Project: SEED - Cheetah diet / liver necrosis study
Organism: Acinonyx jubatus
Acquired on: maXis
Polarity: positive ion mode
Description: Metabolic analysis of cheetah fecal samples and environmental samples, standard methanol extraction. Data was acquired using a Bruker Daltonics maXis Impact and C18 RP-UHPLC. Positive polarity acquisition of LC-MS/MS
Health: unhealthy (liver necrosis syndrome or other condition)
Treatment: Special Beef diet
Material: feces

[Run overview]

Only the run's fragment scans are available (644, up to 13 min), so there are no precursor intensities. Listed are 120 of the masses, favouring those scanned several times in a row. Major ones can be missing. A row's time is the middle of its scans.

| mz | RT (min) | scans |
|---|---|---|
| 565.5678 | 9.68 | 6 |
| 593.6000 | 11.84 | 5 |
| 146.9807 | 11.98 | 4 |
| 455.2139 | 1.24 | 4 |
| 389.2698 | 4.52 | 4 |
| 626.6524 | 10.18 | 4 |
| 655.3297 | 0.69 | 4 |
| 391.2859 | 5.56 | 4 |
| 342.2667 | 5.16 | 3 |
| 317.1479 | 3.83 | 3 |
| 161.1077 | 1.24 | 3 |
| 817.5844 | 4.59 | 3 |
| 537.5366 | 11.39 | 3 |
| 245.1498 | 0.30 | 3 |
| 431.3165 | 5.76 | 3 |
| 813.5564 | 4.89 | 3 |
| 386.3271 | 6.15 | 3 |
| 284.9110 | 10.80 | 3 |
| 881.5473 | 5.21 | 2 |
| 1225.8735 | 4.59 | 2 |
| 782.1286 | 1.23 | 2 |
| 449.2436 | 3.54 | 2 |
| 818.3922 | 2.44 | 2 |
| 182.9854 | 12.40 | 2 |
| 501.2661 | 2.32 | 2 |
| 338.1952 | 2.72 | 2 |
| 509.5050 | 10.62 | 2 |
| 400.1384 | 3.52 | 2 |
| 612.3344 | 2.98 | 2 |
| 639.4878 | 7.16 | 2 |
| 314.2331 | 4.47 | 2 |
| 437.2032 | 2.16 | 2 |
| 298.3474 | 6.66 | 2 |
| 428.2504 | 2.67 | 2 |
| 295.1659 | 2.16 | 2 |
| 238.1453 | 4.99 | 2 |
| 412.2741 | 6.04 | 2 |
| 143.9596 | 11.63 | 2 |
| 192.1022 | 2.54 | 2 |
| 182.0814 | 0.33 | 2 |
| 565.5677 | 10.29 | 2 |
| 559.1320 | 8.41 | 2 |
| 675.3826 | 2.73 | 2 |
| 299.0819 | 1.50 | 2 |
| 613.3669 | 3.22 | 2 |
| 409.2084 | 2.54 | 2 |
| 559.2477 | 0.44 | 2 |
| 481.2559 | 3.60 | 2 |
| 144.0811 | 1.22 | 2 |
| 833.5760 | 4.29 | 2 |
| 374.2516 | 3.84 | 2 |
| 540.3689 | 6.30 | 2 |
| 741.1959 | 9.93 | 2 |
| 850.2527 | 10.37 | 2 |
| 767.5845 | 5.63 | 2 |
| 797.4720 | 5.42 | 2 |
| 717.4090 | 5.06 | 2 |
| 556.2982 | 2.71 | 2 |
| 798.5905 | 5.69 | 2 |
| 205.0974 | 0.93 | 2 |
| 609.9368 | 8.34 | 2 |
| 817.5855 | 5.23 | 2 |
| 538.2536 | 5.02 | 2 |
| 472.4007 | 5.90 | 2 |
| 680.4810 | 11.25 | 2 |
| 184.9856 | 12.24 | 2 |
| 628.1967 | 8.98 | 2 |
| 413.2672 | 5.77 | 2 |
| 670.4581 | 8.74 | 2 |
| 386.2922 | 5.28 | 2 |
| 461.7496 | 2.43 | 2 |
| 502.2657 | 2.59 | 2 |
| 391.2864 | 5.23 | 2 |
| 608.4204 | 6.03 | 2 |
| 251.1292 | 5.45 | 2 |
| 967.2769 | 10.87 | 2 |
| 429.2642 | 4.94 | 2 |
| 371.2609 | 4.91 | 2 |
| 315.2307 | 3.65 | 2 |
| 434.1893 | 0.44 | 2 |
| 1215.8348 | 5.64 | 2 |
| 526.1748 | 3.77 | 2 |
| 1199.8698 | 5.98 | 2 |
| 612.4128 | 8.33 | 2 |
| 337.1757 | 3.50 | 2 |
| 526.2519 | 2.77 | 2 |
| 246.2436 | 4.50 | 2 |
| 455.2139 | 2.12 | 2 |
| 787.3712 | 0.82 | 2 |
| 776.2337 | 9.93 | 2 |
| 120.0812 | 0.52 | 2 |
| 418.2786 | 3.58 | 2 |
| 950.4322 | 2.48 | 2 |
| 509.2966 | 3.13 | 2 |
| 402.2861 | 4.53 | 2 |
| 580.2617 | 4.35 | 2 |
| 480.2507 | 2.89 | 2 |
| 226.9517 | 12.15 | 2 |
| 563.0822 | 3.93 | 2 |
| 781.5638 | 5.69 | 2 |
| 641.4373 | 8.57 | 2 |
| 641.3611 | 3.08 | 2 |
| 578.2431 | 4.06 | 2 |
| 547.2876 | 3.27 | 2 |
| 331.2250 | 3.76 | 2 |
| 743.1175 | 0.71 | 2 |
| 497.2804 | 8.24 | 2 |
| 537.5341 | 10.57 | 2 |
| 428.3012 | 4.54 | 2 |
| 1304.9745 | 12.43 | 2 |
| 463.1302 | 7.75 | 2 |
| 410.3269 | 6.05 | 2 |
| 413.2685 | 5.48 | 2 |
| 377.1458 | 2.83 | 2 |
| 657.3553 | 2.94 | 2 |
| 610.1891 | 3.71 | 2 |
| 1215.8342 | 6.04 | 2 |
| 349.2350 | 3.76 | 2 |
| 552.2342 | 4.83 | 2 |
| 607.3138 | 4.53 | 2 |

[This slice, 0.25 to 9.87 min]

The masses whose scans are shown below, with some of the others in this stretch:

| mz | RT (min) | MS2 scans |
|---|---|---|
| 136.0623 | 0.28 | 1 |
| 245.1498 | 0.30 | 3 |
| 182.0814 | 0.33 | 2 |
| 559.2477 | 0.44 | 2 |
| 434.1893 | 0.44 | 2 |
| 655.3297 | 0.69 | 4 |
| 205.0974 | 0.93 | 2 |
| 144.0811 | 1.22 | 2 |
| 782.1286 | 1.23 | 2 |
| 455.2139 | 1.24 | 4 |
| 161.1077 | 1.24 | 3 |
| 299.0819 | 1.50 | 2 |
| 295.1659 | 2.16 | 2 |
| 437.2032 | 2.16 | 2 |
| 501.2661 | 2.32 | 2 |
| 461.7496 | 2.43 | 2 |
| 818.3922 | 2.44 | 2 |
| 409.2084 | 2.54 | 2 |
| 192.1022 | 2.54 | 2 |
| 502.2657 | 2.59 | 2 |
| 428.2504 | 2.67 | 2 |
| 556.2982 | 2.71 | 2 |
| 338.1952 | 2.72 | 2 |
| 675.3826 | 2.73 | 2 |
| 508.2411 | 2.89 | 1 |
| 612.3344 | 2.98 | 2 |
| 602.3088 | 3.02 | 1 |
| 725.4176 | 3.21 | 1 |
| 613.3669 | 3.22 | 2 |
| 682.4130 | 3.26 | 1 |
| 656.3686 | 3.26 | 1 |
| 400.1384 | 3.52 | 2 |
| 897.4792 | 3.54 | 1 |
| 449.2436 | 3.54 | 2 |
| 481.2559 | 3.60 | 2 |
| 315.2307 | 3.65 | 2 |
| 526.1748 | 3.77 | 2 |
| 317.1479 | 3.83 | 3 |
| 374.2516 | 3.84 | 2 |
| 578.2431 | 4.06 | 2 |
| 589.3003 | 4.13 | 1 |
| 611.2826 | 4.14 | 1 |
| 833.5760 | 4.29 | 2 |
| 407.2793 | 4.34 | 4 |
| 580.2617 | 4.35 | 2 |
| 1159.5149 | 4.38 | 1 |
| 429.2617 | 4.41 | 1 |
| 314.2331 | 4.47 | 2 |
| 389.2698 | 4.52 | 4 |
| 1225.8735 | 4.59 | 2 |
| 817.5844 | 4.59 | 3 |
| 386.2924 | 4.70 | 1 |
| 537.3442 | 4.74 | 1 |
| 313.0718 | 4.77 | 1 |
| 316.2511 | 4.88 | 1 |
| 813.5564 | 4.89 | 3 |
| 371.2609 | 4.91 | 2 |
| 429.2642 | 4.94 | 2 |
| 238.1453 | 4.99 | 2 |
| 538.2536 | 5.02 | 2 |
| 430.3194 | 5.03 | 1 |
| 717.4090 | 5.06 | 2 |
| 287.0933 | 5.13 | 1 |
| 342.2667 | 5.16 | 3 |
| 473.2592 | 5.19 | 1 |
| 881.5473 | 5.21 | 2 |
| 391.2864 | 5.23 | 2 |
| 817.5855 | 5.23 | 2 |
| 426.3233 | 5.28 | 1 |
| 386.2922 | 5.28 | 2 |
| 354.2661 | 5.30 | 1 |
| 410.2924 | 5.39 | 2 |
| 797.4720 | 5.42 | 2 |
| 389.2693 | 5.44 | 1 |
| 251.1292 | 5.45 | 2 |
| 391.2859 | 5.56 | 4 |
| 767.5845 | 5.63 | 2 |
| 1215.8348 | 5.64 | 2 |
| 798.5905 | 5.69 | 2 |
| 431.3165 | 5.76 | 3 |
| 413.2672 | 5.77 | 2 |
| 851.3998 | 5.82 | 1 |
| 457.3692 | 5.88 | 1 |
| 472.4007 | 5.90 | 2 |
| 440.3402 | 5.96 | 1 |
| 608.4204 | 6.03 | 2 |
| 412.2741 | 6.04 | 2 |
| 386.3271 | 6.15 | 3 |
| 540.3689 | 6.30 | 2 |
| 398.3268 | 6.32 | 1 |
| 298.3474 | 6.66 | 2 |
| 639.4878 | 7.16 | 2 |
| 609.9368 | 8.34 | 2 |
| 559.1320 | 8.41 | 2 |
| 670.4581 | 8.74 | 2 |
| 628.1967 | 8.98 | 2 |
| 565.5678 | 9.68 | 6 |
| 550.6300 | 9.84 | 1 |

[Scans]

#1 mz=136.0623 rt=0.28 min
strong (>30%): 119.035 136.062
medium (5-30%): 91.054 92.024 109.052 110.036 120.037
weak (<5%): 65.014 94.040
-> Composition C5H6N5+; not identified further. Likely class: Imidazopyrimidines.
Annotated peaks:
  m/z 92.024 C4H2N3+ (CH4N2 lost)
  m/z 109.052 C4H5N4+ (HCN lost)
  m/z 119.035 C5H3N4+ (NH3 lost)
  m/z 136.062 precursor

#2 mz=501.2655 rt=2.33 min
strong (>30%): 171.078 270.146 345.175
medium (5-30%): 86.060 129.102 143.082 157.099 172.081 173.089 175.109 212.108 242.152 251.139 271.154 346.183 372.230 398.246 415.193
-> Best ion formula, uncertain: C21H37N6O8+. A better scan would help confirm this.
Annotated peaks:
  m/z 86.060 C4H8NO+
  m/z 129.102 C6H13N2O+
  m/z 143.082 C6H11N2O2+
  m/z 171.078 C7H11N2O3+
  m/z 175.109 C7H15N2O3+
  m/z 212.108 C14H14NO+
  m/z 251.139 C13H19N2O3+
  m/z 270.146 C12H20N3O4+
  m/z 415.193 C16H27N6O7+ (C5H10O lost)

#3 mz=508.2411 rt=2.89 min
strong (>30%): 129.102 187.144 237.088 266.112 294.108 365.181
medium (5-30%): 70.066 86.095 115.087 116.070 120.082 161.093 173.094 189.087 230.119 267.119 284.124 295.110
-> Small ions: 120.082 C8H10N+, 116.070 C5H10NO2+, 115.087 C5H11N2O+, 86.095 C5H12N+, 70.066 C4H8N+. No confident formula. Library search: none.

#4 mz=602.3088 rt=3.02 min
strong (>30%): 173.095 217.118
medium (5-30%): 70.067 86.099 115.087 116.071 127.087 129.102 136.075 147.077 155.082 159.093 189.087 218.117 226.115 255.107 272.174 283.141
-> Small ions: 116.071 C5H10NO2+, 115.087 C5H11N2O+. No confident formula. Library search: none.

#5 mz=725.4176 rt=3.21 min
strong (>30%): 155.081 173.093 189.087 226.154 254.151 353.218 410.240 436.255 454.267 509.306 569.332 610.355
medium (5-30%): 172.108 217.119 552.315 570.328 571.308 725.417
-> No confident formula. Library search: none.

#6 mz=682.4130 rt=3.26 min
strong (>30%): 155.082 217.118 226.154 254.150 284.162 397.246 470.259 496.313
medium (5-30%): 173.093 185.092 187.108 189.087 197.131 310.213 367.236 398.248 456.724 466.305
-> C32H56N7O9+; most likely C32H55N7O9 as [M+H]+. No structure assigned.
Annotated peaks:
  m/z 155.082 C7H11N2O2+
  m/z 173.093 C7H13N2O3+
  m/z 185.092 C8H13N2O3+
  m/z 187.108 C8H15N2O3+
  m/z 189.087 C7H13N2O4+
  m/z 197.131 C10H17N2O2+
  m/z 217.118 C9H17N2O4+
  m/z 254.150 C12H20N3O3+
  m/z 310.213 C16H28N3O3+

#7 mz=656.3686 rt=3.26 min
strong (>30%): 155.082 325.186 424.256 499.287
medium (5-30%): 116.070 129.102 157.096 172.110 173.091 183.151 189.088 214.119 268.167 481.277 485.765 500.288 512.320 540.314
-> Small ions: 116.070 C5H10NO2+. No confident formula. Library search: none.

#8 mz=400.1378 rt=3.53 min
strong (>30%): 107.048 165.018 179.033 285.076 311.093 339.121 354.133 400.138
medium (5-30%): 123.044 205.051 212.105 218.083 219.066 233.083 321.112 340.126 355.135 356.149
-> C21H22NO7+; most likely C21H21NO7 as [M+H]+. No structure assigned.
Annotated peaks:
  m/z 107.048 C7H7O+
  m/z 123.044 C7H7O2+
  m/z 165.018 C8H5O4+
  m/z 205.051 C11H9O4+
  m/z 218.083 C12H12NO3+
  m/z 219.066 C12H11O4+
  m/z 233.083 C13H13O4+
  m/z 285.076 C16H13O5+
  m/z 311.093 C18H15O5+ (C3H7NO2 lost)
  m/z 321.112 C20H17O4+ (CH5NO3 lost)
  m/z 339.121 C20H19O5+ (CH3NO2 lost)
  m/z 354.133 C20H20NO5+ (CH2O2 lost)
  m/z 356.149 C20H22NO5+ (CO2 lost)
  m/z 400.138 precursor

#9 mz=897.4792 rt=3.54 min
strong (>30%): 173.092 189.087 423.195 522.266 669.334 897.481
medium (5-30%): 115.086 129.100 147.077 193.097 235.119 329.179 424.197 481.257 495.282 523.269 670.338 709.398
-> Small ions: 115.086 C5H11N2O+. No confident formula. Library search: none.

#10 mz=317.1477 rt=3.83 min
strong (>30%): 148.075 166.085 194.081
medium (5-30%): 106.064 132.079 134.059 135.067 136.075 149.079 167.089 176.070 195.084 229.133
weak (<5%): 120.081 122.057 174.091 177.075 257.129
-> C17H21N2O4+; most likely C17H20N2O4 as [M+H]+. No structure assigned.
Candidates for C17H20N2O4 [M+H]+, with the chance of each:
  0.13 Cc1c(C=O)[nH]c(Cc2[nH]c(C=O)c(C)c2CCC(=O)O)c1C (in silico)
  0.03 Cc1c(C=O)[nH]c(Cc2[nH]c(C=O)c(CCC(=O)O)c2C)c1C (in silico)
  0.84 other
Annotated peaks:
  m/z 106.064 C7H8N+
  m/z 134.059 C8H8NO+
  m/z 136.075 C8H10NO+
  m/z 176.070 C10H10NO2+
  m/z 194.081 C10H12NO3+
  m/z 229.133 C14H17N2O+ (C3H4O3 lost)
  m/z 257.129 C15H17N2O2+ (C2H4O2 lost)

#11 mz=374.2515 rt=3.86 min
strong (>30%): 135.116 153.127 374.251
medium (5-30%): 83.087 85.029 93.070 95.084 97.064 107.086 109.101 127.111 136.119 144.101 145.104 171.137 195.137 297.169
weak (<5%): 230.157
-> C19H36NO6+; most likely C19H35NO6 as [M+H]+. No structure assigned.
Candidates for C19H35NO6 [M+H]+, with the chance of each:
  0.12 CCCCCC(O)C1CCC(CC(=O)OC(CC(=O)[O-])C[N+](C)(C)C)O1 (in silico)
  0.88 other
Annotated peaks:
  m/z 83.087 C6H11+
  m/z 85.029 C4H5O2+
  m/z 93.070 C7H9+
  m/z 97.064 C6H9O+
  m/z 107.086 C8H11+
  m/z 109.101 C8H13+
  m/z 127.111 C8H15O+
  m/z 144.101 C7H14NO2+
  m/z 153.127 C10H17O+
  m/z 171.137 C10H19O2+
  m/z 195.137 C12H19O2+
  m/z 297.169 C16H25O5+
  m/z 374.251 precursor

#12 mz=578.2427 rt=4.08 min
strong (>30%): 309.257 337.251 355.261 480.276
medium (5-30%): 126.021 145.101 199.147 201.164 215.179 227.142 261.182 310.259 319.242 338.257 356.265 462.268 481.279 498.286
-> C26H44NO9S2+; most likely C26H43NO9S2 as [M+H]+. No structure assigned.
Candidates for C26H43NO9S2 [M+H]+, with the chance of each:
  0.15 CC(CCC(=O)NCCS(=O)(=O)O)C1CCC2C3CCC4CC(OS(=O)(=O)O)CCC4(C)C3CC(=O)C12C (in silico)
  0.85 other
Annotated peaks:
  m/z 145.101 C11H13+
  m/z 201.164 C15H21+
  m/z 215.179 C16H23+
  m/z 227.142 C16H19O+
  m/z 309.257 C23H33+
  m/z 319.242 C24H31+
  m/z 337.251 C24H33O+
  m/z 355.261 C24H35O2+
  m/z 498.286 C26H44NO6S+ (SO3 lost)

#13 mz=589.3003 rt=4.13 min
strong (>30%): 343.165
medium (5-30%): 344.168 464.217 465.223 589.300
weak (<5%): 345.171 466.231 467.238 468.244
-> Tentatively C=CC1=C(C)C(CC2=NC(=Cc3[nH]c(CC4NC(=O)C(C)=C4CC)c(C)c3CCC(=O)O)C(CCC(=O)O)=C2C)NC1=O (C33H40N4O6, [M+H]+).
Candidates for C33H40N4O6 [M+H]+, with the chance of each:
  0.55 C=CC1=C(C)C(CC2=NC(=Cc3[nH]c(CC4NC(=O)C(C)=C4CC)c(C)c3CCC(=O)O)C(CCC(=O)O)=C2C)NC1=O
  0.45 other
Annotated peaks:
  m/z 464.217 C26H30N3O5+
  m/z 466.231 C26H32N3O5+
  m/z 589.300 precursor

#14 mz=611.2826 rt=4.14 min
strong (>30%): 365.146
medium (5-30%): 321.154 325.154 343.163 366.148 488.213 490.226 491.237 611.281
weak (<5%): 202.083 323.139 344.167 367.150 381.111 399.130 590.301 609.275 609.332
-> Elutes with scan 13, and the two masses fit one molecule, C33H40N4O6, as [M+H]+ there and [M+Na]+ here. So this ion is probably C33H40N4NaO6+.
Candidates for C33H40N4O6 [M+Na]+, with the chance of each:
  0.46 C=CC1=C(C)C(Cc2[nH]c(Cc3[nH]c(CC4NC(=O)C(C)=C4C=C)c(C)c3CCC(=O)O)c(CCC(=O)O)c2C)NC1=O
  0.04 C=CC1=C(C)C(Cc2[nH]c(Cc3[nH]c(CC4NC(=O)C(C=C)=C4C)c(C)c3CCC(=O)O)c(CCC(=O)O)c2C)NC1=O (in silico)
  0.50 other
Annotated peaks:
  m/z 488.213 C26H31N3NaO5+
  m/z 490.226 C29H32NO6+
  m/z 491.237 C32H31N2O3+

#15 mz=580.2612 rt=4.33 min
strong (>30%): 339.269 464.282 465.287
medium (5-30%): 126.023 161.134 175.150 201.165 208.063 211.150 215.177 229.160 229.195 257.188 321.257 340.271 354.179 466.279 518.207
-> Level 2: C26H45NO9S2 | [M+H]+ | CC(CCC(=O)NCCS(=O)(=O)O)C1CCC2C3CCC4CC(OS(=O)(=O)O)CCC4(C)C3CC(O)C12C Isomers are not excluded.
Annotated peaks:
  m/z 126.023 C2H8NO3S+
  m/z 161.134 C12H17+
  m/z 175.150 C13H19+
  m/z 201.165 C15H21+
  m/z 211.150 C16H19+
  m/z 229.160 C16H21O+
  m/z 229.195 C17H25+
  m/z 321.257 C24H33+
  m/z 339.269 C24H35O+
  m/z 466.279 C25H40NO7+

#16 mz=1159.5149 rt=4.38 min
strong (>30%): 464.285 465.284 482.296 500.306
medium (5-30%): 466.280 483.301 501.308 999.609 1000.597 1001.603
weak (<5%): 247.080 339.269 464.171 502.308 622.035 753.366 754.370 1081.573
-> Appears at about the same time as scan 15, and the two masses fit one molecule, C26H45NO9S2, as [M+H]+ there and [2M+H]+ here. From this scan alone: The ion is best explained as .

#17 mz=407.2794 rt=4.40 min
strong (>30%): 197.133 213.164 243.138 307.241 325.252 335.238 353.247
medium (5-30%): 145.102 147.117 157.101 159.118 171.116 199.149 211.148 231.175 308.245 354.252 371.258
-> [M+H]+, C24H38O5, CC(CCC(=O)O)C1CCC2C3C(O)CC4CC(O)CCC4(C)C3CC(=O)C12C, 3-alpha-7-beta-12-keto [level 2] Stereochemistry is not determined.
Annotated peaks:
  m/z 145.102 C11H13+
  m/z 147.117 C11H15+
  m/z 157.101 C12H13+
  m/z 159.118 C12H15+
  m/z 171.116 C13H15+
  m/z 197.133 C15H17+
  m/z 199.149 C15H19+
  m/z 211.148 C16H19+
  m/z 213.164 C16H21+
  m/z 231.175 C16H23O+
  m/z 307.241 C23H31+
  m/z 325.252 C23H33O+
  m/z 335.238 C24H31O+
  m/z 353.247 C24H33O2+ (3 H2O lost)
  m/z 371.258 C24H35O3+ (2 H2O lost)

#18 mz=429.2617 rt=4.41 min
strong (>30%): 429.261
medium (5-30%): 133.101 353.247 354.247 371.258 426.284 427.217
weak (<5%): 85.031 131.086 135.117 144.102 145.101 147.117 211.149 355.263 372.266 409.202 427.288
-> Elutes with scan 17, and the two masses fit one molecule, C24H38O5, as [M+H]+ there and [M+Na]+ here. That would make the ion C24H38NaO5+.
Annotated peaks:
  m/z 131.086 C10H11+
  m/z 133.101 C10H13+
  m/z 135.117 C10H15+
  m/z 145.101 C11H13+
  m/z 147.117 C11H15+
  m/z 211.149 C16H19+
  m/z 429.261 precursor

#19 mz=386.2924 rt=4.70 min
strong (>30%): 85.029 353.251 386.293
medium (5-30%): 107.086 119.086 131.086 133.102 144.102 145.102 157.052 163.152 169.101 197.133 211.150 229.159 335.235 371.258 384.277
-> Level 3: CAR 14:1;O | C21H39NO5 | [M+H]+.
Annotated peaks:
  m/z 85.029 C4H5O2+
  m/z 107.086 C8H11+
  m/z 119.086 C9H11+
  m/z 131.086 C10H11+
  m/z 133.102 C10H13+
  m/z 144.102 C7H14NO2+
  m/z 145.102 C11H13+
  m/z 169.101 C13H13+
  m/z 197.133 C15H17+
  m/z 211.150 C16H19+
  m/z 386.293 precursor

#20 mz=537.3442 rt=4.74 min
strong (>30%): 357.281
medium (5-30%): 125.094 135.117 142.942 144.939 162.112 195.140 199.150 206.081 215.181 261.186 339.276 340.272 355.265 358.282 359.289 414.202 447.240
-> C30H49O8+; most likely C30H48O8 as [M+H]+. No structure assigned. Likely class: Steroids and steroid derivatives.
Candidates for C30H50O9 [M+H-H2O]+, with the chance of each:
  0.15 CC(CCC(=O)O)C1CCC2C3CCC4CC(OC5OC(CO)C(O)C(O)C5O)CCC4(C)C3CC(O)C12C
  0.04 chenodeoxycholic acid-3-O-glucoside, CC(CCC(=O)O)C1CCC2C3C(O)CC4CC(OC5OC(CO)C(O)C(O)C5O)CCC4(C)C3CCC12C
  0.81 other
Annotated peaks:
  m/z 135.117 C10H15+
  m/z 199.150 C15H19+
  m/z 215.181 C16H23+
  m/z 261.186 C17H25O2+
  m/z 355.265 C24H35O2+
  m/z 357.281 C24H37O2+

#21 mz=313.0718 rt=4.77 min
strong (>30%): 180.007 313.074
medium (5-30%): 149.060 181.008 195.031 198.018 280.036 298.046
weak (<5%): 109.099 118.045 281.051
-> C17H13O6+; most likely C17H12O6 as [M+H]+. No structure assigned.
Candidates for C17H12O6 [M+H]+, with the chance of each:
  0.49 Betavulgarin, COc1c2c(cc3occ(-c4ccccc4O)c(=O)c13)OCO2
  0.51 other
Annotated peaks:
  m/z 149.060 C9H9O2+
  m/z 313.074 precursor

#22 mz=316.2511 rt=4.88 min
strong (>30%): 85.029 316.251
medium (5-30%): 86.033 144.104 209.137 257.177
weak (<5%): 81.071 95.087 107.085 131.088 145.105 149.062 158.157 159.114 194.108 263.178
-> Composition C17H34NO4+; not identified further. A better scan would help confirm this.
Annotated peaks:
  m/z 85.029 C4H5O2+
  m/z 257.177 C14H25O4+ (C3H9N lost)
  m/z 316.251 precursor

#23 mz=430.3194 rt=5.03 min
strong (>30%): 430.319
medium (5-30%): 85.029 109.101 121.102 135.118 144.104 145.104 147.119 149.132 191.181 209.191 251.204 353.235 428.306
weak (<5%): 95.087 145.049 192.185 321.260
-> Composition C23H44NO6+; not identified further.
Annotated peaks:
  m/z 85.029 C4H5O2+
  m/z 95.087 C7H11+
  m/z 109.101 C8H13+
  m/z 121.102 C9H13+
  m/z 135.118 C10H15+
  m/z 145.049 C6H9O4+
  m/z 149.132 C11H17+
  m/z 191.181 C14H23+
  m/z 209.191 C14H25O+
  m/z 353.235 C20H33O5+
  m/z 430.319 precursor

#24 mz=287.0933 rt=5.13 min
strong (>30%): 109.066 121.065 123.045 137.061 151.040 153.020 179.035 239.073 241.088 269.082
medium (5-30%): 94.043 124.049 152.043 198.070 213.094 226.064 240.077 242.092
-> C16H15O5+; most likely C16H14O5 as [M+H]+. No structure assigned.
Candidates for C16H14O5 [M+H]+, with the chance of each:
  0.47 2,3-dihydrobiochanin A, COc1ccc(C2COc3cc(O)cc(O)c3C2=O)cc1
  0.53 other
Annotated peaks:
  m/z 109.066 C7H9O+
  m/z 121.065 C8H9O+
  m/z 123.045 C7H7O2+
  m/z 137.061 C8H9O2+
  m/z 151.040 C8H7O3+
  m/z 179.035 C9H7O4+
  m/z 239.073 C15H11O3+ (CH4O2 lost)
  m/z 241.088 C15H13O3+ (CH2O2 lost)
  m/z 269.082 C16H13O4+ (H2O lost)

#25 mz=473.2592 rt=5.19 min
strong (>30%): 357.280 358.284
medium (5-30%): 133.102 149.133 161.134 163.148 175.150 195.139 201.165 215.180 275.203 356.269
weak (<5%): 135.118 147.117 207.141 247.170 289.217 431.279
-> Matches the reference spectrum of Ursodeoxycholic acid 3-sulfate. Formula C24H40O7S, ion [M+H]+, structure C1CC2(C)C(CC1OS(=O)(=O)O)CC(O)C1C2CCC2(C)C(C(C)CCC(=O)O)CCC12.
Annotated peaks:
  m/z 133.102 C10H13+
  m/z 135.118 C10H15+
  m/z 147.117 C11H15+
  m/z 149.133 C11H17+
  m/z 161.134 C12H17+
  m/z 163.148 C12H19+
  m/z 175.150 C13H19+
  m/z 195.139 C12H19O2+
  m/z 201.165 C15H21+
  m/z 207.141 C10H23O2S+
  m/z 215.180 C16H23+
  m/z 247.170 C16H23O2+
  m/z 289.217 C19H29O2+
  m/z 357.280 C21H41O2S+

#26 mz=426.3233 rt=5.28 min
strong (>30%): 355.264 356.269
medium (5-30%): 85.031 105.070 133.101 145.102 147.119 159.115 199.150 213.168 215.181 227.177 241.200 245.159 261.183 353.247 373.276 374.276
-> Composition C24H44NO5+; not identified further.
Annotated peaks:
  m/z 105.070 C8H9+
  m/z 133.101 C10H13+
  m/z 145.102 C11H13+
  m/z 199.150 C15H19+
  m/z 215.181 C16H23+
  m/z 355.264 C24H35O2+
  m/z 373.276 C24H37O3+ (2 H2O + NH3 lost)

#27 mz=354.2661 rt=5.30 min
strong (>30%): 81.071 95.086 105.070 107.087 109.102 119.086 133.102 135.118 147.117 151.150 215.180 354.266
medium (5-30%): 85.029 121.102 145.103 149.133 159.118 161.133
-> Composition C20H36NO4+; not identified further.
Annotated peaks:
  m/z 81.071 C6H9+
  m/z 85.029 C4H5O2+
  m/z 95.086 C7H11+
  m/z 105.070 C8H9+
  m/z 107.087 C8H11+
  m/z 109.102 C8H13+
  m/z 119.086 C9H11+
  m/z 121.102 C9H13+
  m/z 133.102 C10H13+
  m/z 135.118 C10H15+
  m/z 145.103 C11H13+
  m/z 147.117 C11H15+
  m/z 149.133 C11H17+
  m/z 151.150 C11H19+
  m/z 159.118 C12H15+
  m/z 161.133 C12H17+
  m/z 354.266 precursor

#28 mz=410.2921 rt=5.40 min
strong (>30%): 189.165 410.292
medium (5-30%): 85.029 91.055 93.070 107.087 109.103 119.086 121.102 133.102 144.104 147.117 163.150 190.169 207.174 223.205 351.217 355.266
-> Composition C23H40NO5+; not identified further.
Annotated peaks:
  m/z 85.029 C4H5O2+
  m/z 91.055 C7H7+
  m/z 93.070 C7H9+
  m/z 107.087 C8H11+
  m/z 109.103 C8H13+
  m/z 119.086 C9H11+
  m/z 121.102 C9H13+
  m/z 133.102 C10H13+
  m/z 147.117 C11H15+
  m/z 189.165 C14H21+
  m/z 207.174 C14H23O+
  m/z 223.205 C15H27O+
  m/z 351.217 C20H31O5+ (C3H9N lost)
  m/z 410.292 precursor

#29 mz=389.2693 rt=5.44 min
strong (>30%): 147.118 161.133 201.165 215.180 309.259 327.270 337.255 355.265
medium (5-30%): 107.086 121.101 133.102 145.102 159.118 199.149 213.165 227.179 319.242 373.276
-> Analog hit: 12-Ketolithocholic acid | CC(CCC(=O)O)C1CCC2C3CCC4CC(O)CCC4(C)C3CC(=O)C12C | [M+H-H2O]+ | delta +15.9949 | +O. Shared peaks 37, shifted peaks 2. Ion formula C24H37O4+. Probably an extra oxygen (hydroxylated or oxidized form); the site is not known. The formula is firmer than the structure.
Annotated peaks:
  m/z 107.086 C8H11+
  m/z 121.101 C9H13+
  m/z 133.102 C10H13+
  m/z 145.102 C11H13+
  m/z 147.118 C11H15+
  m/z 159.118 C12H15+
  m/z 161.133 C12H17+
  m/z 199.149 C15H19+
  m/z 201.165 C15H21+
  m/z 213.165 C16H21+
  m/z 215.180 C16H23+
  m/z 227.179 C17H23+
  m/z 309.259 C23H33+ (CH4O4 lost)
  m/z 327.270 C23H35O+ (CH2O3 lost)

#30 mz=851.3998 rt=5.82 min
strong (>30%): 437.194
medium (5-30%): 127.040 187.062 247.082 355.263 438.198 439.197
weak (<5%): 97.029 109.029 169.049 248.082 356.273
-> Composition C48H60NaO12+; not identified further. Likely class: Steroids and steroid derivatives.
Annotated peaks:
  m/z 109.029 C6H5O2+
  m/z 127.040 C6H7O3+
  m/z 247.082 C10H15O7+

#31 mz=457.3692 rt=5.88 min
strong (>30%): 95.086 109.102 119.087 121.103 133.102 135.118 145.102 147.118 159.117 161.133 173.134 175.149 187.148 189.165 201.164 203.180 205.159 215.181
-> C30H49O3+; most likely C30H48O3 as [M+H]+. No structure assigned. Likely class: Prenol lipids.
Annotated peaks:
  m/z 95.086 C7H11+
  m/z 109.102 C8H13+
  m/z 119.087 C9H11+
  m/z 121.103 C9H13+
  m/z 133.102 C10H13+
  m/z 135.118 C10H15+
  m/z 145.102 C11H13+
  m/z 147.118 C11H15+
  m/z 159.117 C12H15+
  m/z 161.133 C12H17+
  m/z 173.134 C13H17+
  m/z 175.149 C13H19+
  m/z 187.148 C14H19+
  m/z 189.165 C14H21+
  m/z 201.164 C15H21+
  m/z 203.180 C15H23+
  m/z 205.159 C14H21O+
  m/z 215.181 C16H23+

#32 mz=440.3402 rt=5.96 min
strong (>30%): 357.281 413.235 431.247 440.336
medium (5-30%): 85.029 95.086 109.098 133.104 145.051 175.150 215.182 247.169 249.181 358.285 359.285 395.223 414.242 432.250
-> Small ions: 95.086 C7H11+, 85.029 C4H5O2+. No confident formula. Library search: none.

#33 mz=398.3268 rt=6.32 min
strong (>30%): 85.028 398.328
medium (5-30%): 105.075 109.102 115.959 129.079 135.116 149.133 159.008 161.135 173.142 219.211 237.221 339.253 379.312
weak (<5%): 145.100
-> Composition C23H44NO4+; not identified further.
Annotated peaks:
  m/z 85.028 C4H5O2+
  m/z 109.102 C8H13+
  m/z 135.116 C10H15+
  m/z 145.100 C11H13+
  m/z 149.133 C11H17+
  m/z 219.211 C16H27+
  m/z 237.221 C16H29O+
  m/z 339.253 C20H35O4+ (C3H9N lost)
  m/z 398.328 precursor

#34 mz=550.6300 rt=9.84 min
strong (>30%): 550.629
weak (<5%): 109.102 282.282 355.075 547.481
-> Best ion formula, uncertain: C38H80N+.

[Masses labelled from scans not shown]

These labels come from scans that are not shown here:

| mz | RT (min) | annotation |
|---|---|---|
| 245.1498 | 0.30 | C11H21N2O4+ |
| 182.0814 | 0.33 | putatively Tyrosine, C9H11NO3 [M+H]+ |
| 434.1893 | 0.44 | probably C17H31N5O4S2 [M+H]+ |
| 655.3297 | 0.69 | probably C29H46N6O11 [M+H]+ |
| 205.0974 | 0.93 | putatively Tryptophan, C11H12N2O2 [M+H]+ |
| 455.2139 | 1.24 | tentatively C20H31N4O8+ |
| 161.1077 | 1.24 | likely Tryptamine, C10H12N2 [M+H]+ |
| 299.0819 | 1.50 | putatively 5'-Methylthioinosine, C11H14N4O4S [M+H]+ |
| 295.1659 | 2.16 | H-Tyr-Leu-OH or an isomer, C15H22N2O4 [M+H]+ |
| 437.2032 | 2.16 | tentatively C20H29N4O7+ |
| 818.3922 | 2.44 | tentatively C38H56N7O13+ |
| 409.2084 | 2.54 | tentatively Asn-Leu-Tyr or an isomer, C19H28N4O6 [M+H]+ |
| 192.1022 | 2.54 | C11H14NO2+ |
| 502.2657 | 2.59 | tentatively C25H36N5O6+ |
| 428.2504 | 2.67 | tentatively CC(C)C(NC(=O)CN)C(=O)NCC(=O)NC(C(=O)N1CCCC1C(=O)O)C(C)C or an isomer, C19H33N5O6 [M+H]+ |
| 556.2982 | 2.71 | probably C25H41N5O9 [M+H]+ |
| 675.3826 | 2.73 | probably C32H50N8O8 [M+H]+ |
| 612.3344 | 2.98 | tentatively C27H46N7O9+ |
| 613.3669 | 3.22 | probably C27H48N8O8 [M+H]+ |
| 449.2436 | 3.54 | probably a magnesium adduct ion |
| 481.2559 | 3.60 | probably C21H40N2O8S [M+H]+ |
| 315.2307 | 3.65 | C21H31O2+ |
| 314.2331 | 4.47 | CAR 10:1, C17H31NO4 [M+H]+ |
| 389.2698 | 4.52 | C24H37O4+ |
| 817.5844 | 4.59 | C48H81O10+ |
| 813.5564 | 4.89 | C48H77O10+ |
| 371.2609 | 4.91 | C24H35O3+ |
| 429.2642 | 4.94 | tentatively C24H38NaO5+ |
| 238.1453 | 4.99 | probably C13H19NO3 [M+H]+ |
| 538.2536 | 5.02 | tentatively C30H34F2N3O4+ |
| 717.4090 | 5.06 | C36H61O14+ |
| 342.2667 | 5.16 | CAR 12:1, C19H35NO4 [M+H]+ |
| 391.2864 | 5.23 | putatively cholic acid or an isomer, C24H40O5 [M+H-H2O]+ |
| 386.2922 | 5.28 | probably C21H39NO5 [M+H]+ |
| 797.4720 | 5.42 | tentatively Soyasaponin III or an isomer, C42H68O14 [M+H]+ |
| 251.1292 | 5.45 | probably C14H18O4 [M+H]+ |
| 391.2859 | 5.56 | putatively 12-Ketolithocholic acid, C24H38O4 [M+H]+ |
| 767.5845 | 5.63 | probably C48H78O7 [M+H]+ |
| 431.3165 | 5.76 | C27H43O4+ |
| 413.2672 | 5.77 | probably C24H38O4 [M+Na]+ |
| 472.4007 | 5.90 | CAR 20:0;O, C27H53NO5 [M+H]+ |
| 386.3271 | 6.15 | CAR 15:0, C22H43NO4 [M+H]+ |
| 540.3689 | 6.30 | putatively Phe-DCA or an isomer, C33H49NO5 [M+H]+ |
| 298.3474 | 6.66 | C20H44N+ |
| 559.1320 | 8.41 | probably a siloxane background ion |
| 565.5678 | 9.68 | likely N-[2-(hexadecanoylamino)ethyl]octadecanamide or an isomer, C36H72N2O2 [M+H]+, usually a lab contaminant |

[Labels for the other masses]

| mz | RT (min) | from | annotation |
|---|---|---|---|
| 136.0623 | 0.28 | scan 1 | C5H6N5+ |
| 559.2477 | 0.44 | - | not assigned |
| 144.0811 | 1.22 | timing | probably [M+H-NH3]+ of the molecule that gives 161.1077 (likely Tryptamine) |
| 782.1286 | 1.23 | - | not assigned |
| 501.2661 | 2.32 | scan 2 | tentatively C21H37N6O8+ |
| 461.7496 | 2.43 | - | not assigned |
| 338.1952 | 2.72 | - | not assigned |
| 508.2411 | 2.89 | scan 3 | not assigned |
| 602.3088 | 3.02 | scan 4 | not assigned |
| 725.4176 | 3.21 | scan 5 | not assigned |
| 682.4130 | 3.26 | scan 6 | probably C32H55N7O9 [M+H]+ |
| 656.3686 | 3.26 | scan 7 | not assigned |
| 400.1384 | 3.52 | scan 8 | probably C21H21NO7 [M+H]+ |
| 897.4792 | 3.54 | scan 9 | not assigned |
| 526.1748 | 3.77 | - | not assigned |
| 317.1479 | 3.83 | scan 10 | probably C17H20N2O4 [M+H]+ |
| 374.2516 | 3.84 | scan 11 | probably C19H35NO6 [M+H]+ |
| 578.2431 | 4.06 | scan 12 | probably C26H43NO9S2 [M+H]+ |
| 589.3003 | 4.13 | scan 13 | tentatively C=CC1=C(C)C(CC2=NC(=Cc3[nH]c(CC4NC(=O)C(C)=C4CC)c(C)c3CCC(=O)O)C(CCC(=O)O)=C2C)NC1=O, C33H40N4O6 [M+H]+ |
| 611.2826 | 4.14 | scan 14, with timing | probably [M+Na]+ of the molecule that gives 589.3003 (C33H40N4O6) |
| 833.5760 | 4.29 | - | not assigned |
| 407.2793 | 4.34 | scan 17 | putatively 3-alpha-7-beta-12-keto, C24H38O5 [M+H]+ |
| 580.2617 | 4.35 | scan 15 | putatively CC(CCC(=O)NCCS(=O)(=O)O)C1CCC2C3CCC4CC(OS(=O)(=O)O)CCC4(C)C3CC(O)C12C, C26H45NO9S2 [M+H]+ |
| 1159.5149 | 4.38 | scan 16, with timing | probably [2M+H]+ of the molecule that gives 580.2617 (C26H45NO9S2) |
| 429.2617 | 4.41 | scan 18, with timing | probably [M+Na]+ of the molecule that gives 407.2793 (putatively 3-alpha-7-beta-12-keto) |
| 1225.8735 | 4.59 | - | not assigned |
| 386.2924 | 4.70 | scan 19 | CAR 14:1;O, C21H39NO5 [M+H]+ |
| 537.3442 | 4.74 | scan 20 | probably C30H48O8 [M+H]+ |
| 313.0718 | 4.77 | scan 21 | probably C17H12O6 [M+H]+ |
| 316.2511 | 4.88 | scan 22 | probably C17H34NO4+ |
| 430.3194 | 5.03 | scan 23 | C23H44NO6+ |
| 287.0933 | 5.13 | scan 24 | probably C16H14O5 [M+H]+ |
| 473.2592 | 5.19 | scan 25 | putatively Ursodeoxycholic acid 3-sulfate, C24H40O7S [M+H]+ |
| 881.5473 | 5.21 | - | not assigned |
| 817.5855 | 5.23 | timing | probably [2M+H]+ of the molecule that gives 391.2864 (putatively cholic acid or an isomer) |
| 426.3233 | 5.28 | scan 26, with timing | probably [M+NH4]+ of the molecule that gives 391.2864 (putatively cholic acid or an isomer) |
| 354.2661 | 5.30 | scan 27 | C20H36NO4+ |
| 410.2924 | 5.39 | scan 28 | C23H40NO5+ |
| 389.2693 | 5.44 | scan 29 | C24H37O4+ |
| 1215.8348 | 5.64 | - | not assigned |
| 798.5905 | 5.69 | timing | probably [2M+NH4]+ of the molecule that gives 413.2672 (C24H38O4) |
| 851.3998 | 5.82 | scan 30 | C48H60NaO12+ |
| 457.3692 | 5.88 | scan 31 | probably C30H48O3 [M+H]+ |
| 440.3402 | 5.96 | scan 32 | not assigned |
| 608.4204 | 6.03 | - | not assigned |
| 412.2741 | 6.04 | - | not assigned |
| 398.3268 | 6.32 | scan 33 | C23H44NO4+ |
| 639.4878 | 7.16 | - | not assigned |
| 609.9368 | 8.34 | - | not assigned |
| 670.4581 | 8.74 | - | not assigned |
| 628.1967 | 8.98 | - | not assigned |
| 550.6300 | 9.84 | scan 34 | tentatively C38H80N+ |

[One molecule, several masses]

- At 1.24 min, 2 masses probably come from one molecule, likely Tryptamine (C10H12N2): 161.1077 [M+H]+ and 144.0811 [M+H-NH3]+.
- At 4.13 min, 2 masses probably come from one molecule, tentatively C=CC1=C(C)C(CC2=NC(=Cc3[nH]c(CC4NC(=O)C(C)=C4CC)c(C)c3CCC(=O)O)C(CCC(=O)O)=C2C)NC1=O (C33H40N4O6): 589.3003 [M+H]+ and 611.2826 [M+Na]+.
- At 4.34 min, 2 masses probably come from one molecule, putatively 3-alpha-7-beta-12-keto (C24H38O5): 407.2793 [M+H]+ and 429.2617 [M+Na]+.
- At 4.35 min, 2 masses probably come from one molecule, putatively CC(CCC(=O)NCCS(=O)(=O)O)C1CCC2C3CCC4CC(OS(=O)(=O)O)CCC4(C)C3CC(O)C12C (C26H45NO9S2): 580.2617 [M+H]+ and 1159.5149 [2M+H]+.
- At 5.23 min, 3 masses probably come from one molecule, putatively cholic acid or an isomer (C24H40O5): 391.2864 [M+H-H2O]+, 426.3233 [M+NH4]+ and 817.5855 [2M+H]+.
- At 5.77 min, 2 masses probably come from one molecule, C24H38O4: 413.2672 [M+Na]+ and 798.5905 [2M+NH4]+.